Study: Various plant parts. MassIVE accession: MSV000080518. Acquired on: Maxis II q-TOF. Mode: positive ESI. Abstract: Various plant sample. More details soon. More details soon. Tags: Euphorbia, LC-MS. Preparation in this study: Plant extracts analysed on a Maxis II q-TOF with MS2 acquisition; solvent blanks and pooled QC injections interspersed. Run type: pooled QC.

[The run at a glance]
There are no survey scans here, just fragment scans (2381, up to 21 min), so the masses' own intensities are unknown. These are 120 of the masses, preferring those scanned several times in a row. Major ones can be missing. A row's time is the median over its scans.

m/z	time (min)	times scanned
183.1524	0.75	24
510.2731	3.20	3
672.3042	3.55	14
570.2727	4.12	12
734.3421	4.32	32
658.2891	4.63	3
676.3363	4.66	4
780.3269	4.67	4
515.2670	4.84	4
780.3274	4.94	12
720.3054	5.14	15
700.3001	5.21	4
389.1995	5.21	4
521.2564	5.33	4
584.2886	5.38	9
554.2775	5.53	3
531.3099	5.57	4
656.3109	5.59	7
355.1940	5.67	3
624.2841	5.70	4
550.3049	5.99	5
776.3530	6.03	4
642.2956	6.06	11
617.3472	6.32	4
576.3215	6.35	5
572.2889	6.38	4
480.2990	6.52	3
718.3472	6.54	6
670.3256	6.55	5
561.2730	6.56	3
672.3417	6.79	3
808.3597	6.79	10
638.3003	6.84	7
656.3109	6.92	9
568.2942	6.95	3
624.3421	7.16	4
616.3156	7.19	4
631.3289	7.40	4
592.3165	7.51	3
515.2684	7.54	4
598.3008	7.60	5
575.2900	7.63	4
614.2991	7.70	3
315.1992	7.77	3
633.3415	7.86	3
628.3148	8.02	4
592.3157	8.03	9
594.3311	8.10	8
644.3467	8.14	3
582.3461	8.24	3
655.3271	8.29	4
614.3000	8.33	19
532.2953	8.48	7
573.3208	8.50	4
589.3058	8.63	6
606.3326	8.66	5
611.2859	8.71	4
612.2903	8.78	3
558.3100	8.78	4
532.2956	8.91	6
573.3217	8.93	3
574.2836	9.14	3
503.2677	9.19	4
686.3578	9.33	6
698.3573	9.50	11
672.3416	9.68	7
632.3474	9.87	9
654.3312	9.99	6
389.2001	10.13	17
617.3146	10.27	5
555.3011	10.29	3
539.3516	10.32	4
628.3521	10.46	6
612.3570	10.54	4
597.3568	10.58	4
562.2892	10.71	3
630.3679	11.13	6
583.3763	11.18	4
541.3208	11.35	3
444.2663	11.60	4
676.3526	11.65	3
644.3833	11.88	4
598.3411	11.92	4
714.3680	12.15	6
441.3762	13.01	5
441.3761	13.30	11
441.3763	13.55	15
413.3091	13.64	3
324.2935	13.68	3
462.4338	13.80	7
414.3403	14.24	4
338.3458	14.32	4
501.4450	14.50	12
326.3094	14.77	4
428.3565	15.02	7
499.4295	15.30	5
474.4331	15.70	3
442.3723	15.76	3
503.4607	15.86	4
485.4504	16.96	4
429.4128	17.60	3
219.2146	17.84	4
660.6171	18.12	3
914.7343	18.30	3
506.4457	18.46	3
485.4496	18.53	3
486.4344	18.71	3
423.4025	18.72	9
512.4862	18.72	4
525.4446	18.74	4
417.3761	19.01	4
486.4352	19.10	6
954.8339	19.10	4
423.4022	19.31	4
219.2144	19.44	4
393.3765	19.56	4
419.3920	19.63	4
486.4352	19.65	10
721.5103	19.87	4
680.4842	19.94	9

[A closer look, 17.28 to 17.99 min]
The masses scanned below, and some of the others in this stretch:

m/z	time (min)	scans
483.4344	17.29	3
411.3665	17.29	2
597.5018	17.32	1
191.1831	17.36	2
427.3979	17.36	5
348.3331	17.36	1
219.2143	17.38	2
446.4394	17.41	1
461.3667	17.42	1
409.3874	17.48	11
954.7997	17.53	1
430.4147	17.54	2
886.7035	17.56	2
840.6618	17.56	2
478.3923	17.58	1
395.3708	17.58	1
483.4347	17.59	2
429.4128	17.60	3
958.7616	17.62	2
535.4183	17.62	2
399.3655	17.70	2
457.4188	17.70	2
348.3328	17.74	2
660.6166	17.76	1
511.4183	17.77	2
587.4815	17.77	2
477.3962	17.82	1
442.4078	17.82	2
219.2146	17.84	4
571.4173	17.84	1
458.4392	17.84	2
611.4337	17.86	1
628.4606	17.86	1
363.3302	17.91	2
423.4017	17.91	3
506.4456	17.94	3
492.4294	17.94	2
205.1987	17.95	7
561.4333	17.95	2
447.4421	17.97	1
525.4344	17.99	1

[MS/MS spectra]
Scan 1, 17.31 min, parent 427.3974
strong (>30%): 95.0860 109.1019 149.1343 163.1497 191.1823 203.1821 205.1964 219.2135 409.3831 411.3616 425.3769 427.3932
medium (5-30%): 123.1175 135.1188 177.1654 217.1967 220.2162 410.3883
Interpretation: Precursor loses H2O to 409.3831. Best ion formula, uncertain: C30H51O+. This scan alone may not settle the call.

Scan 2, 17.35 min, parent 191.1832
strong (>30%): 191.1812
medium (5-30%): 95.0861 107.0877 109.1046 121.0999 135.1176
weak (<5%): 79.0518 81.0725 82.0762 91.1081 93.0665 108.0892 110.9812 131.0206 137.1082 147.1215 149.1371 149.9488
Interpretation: Precursor loses C3H6 to 149.1371. No formula scored well. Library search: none.

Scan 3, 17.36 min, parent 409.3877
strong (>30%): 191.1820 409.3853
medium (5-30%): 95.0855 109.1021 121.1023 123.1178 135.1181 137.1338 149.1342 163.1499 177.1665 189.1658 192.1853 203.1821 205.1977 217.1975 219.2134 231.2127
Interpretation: Best ion formula, uncertain: C30H49+. This scan alone may not settle the call. Much of the strong signal is not assigned to this ion.

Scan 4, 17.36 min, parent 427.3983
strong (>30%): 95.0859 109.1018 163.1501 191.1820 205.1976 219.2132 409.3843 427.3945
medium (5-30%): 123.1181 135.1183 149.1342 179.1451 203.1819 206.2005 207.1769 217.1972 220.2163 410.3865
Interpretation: Precursor loses H2O to 409.3843. Best ion formula, uncertain: C30H51O+. This scan alone may not settle the call. Much of the strong signal is not assigned to this ion.

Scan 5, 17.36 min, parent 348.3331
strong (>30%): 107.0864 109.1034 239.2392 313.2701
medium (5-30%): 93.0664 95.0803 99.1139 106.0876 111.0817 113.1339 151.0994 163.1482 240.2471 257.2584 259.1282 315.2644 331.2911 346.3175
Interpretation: Low-mass fragments fit 113.1339 C8H17+, 107.0864 C8H11+, 106.0876 C4H12NO2+. No formula scored well. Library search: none.

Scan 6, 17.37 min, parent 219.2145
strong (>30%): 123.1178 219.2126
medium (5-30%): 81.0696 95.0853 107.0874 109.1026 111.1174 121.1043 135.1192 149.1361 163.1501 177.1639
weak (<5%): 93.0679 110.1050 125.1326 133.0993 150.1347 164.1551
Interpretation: Precursor loses C4H8 to 163.1501. Low-mass fragments fit 109.1026 C8H13+. No formula scored well. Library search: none.

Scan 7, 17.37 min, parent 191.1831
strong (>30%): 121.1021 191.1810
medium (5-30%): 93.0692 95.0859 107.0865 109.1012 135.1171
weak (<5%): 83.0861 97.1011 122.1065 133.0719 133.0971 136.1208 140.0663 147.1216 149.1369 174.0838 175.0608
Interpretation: No formula scored well. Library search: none.

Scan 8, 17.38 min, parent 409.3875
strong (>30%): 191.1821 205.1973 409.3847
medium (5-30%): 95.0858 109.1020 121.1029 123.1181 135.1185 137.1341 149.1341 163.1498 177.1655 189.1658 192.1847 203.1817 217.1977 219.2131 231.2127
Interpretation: Best ion formula, uncertain: C30H49+. This scan alone may not settle the call. Much of the strong signal is not assigned to this ion.

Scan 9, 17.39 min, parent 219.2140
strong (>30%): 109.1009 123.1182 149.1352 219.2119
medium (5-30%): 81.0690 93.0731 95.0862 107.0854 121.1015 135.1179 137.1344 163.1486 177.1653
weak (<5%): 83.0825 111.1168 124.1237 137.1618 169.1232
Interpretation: Precursor loses C3H6 to 177.1653. Low-mass fragments fit 135.1179 C10H15+, 123.1182 C9H15+, 95.0862 C7H11+. No formula scored well. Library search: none.

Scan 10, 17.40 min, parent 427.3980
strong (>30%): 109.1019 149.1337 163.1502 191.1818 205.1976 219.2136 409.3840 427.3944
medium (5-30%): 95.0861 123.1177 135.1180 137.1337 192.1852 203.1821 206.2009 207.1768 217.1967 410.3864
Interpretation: Precursor loses H2O to 409.3840. The ion is C30H51O+. This scan alone may not settle the call.

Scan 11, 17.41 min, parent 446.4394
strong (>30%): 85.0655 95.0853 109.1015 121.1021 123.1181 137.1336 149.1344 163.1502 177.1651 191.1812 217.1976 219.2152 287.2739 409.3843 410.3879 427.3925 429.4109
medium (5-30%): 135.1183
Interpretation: Precursor loses NH3 to 429.4109. C30H56NO+; most likely C30H52O as [M+NH4]+. No structure assigned. This scan alone may not settle the call.

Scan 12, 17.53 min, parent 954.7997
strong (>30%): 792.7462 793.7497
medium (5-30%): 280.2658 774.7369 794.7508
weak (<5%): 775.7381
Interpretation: Precursor loses C6H10O5 to 792.7462, C6H12O6 to 774.7369. No formula scored well. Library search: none.

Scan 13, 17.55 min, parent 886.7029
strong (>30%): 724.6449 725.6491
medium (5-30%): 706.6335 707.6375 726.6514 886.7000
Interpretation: Precursor loses C6H10O5 to 724.6449, C6H12O6 to 706.6335. No formula scored well. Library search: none.

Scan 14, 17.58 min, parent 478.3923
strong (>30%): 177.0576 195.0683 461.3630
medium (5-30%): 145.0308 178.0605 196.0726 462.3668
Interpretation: Precursor loses NH3 to 461.3630. C29H52NO4+; most likely C29H48O4 as [M+NH4]+. No structure assigned.

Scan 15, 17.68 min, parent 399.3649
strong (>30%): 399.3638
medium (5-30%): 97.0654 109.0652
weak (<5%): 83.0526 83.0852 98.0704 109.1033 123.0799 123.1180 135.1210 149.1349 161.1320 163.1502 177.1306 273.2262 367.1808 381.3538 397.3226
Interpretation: Assigned product ions: 109.0652 C7H9O+, 97.0654 C6H9O+. C28H47O+; most likely C28H46O as [M+H]+. No structure assigned. Class: Steroids and steroid derivatives.
Possible structures for C28H46O [M+H]+ (probability): campest-4-en-3-one, CC(C)C(C)CCC(C)C1CCC2C3CCC4=CC(=O)CCC4(C)C3CCC12C: 43%; CCC(C)CCCC(C)C1CCC2C3CCC4=CC(=O)CCC4(C)C3CCC12C: 10%; CCC(CCCC1CCC2C3CCC4=CC(=O)CCC4(C)C3CCC12C)C(C)C: 4%; CC(C)CCCC(C)C1CCC2C3C(C)CC4=CC(=O)CCC4(C)C3CCC12C: 4%; CC(C)CCCC(C)C1CCC2C3CC(C)C4=CC(=O)CCC4(C)C3CCC12C: 4%; other: 35%

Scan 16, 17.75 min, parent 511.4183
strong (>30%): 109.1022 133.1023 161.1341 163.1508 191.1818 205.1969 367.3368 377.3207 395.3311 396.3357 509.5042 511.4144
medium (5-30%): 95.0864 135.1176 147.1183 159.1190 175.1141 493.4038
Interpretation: Fragments: 395.3311 C28H43O+, 377.3207 C28H41+. The ion is C34H55O3+.

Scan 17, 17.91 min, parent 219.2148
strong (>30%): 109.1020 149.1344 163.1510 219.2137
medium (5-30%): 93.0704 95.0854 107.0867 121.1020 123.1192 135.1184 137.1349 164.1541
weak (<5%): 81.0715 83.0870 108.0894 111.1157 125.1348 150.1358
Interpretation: Precursor loses C4H8 to 163.1510. Low-mass fragments fit 135.1184 C10H15+, 83.0870 C6H11+, 81.0715 C6H9+. No formula scored well. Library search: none.

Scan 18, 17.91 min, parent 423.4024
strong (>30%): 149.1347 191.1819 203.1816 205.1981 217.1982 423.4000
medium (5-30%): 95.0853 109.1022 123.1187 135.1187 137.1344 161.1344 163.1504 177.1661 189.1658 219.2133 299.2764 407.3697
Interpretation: Best ion formula, uncertain: C31H51+. This scan alone may not settle the call. Much of the strong signal is not assigned to this ion.

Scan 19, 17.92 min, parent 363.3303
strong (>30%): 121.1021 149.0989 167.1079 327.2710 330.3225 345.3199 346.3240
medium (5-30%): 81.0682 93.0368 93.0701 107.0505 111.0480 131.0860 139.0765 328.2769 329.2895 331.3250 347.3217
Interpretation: Precursor loses H2O to 345.3199. Low-mass fragments fit 121.1021 C9H13+. No formula scored well. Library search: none.

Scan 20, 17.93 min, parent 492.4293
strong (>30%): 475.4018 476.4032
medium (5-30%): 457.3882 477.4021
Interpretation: Precursor loses NH3 to 475.4018. Tentative formulas, best first: C27H58NO6+ 0.60. Under C27H58NO6+: peaks explained: 475.4018 C27H55O6+, 457.3882 C27H53O5+. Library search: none.

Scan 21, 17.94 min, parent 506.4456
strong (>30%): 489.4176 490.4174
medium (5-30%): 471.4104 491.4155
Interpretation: Precursor loses NH3 to 489.4176. Tentative formulas, best first: C28H60NO6+ 0.13. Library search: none.

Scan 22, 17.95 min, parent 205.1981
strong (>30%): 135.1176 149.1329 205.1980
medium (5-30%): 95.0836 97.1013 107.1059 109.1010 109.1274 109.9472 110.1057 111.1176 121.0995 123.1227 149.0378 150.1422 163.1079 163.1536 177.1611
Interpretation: Low-mass fragments fit 135.1176 C10H15+, 111.1176 C8H15+. No formula scored well. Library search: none.

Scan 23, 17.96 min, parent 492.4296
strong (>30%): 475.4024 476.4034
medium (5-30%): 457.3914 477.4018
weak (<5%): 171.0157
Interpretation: Precursor loses NH3 to 475.4024. Tentative formulas, best first: C27H58NO6+ 0.56. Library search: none.

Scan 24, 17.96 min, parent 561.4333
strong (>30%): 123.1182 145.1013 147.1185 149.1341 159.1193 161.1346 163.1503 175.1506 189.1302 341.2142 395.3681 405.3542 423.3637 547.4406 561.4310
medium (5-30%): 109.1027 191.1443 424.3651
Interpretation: Low-mass fragments fit 123.1182 C9H15+, 109.1027 C8H13+. No formula scored well. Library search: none.

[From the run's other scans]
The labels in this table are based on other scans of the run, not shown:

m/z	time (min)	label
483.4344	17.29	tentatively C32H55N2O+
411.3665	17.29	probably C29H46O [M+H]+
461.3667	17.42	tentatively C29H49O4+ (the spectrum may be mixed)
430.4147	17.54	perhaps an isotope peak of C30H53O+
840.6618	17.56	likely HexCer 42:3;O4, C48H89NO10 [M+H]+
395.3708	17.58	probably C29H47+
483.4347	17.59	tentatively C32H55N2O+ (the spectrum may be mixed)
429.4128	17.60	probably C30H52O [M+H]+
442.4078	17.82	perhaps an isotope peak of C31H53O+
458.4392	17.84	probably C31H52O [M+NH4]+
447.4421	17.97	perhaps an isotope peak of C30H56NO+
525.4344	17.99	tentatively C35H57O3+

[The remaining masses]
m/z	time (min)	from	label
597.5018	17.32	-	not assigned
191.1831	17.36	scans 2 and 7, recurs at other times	not assigned (perhaps background, or a peak's tail)
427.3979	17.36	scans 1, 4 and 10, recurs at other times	tentatively C30H51O+ (perhaps background, or a peak's tail)
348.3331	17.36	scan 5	not assigned
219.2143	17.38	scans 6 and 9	not assigned
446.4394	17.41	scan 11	probably C30H52O [M+NH4]+
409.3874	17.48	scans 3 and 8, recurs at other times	tentatively C30H49+ (the spectrum may be mixed) (perhaps background, or a peak's tail)
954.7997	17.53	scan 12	not assigned
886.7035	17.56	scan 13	not assigned
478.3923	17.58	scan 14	probably C29H48O4 [M+NH4]+
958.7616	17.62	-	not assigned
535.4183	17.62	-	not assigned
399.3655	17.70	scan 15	probably C28H46O [M+H]+
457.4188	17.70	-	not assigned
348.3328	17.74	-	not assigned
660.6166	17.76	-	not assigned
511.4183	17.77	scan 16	C34H55O3+
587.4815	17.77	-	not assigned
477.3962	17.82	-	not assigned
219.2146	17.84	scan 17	not assigned
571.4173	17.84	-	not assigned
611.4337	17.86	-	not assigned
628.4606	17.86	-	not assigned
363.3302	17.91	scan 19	not assigned
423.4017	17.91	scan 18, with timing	probably [M+H-H2O]+ of the molecule that gives 458.4392 (C31H52O)
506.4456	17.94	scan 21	not assigned
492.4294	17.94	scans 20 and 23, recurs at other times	not assigned (perhaps background, or a peak's tail)
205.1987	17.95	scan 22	not assigned
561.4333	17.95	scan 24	not assigned

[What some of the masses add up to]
- At 17.84 min, 2 masses probably come from one molecule, C31H52O: 458.4392 [M+NH4]+ and 423.4017 [M+H-H2O]+.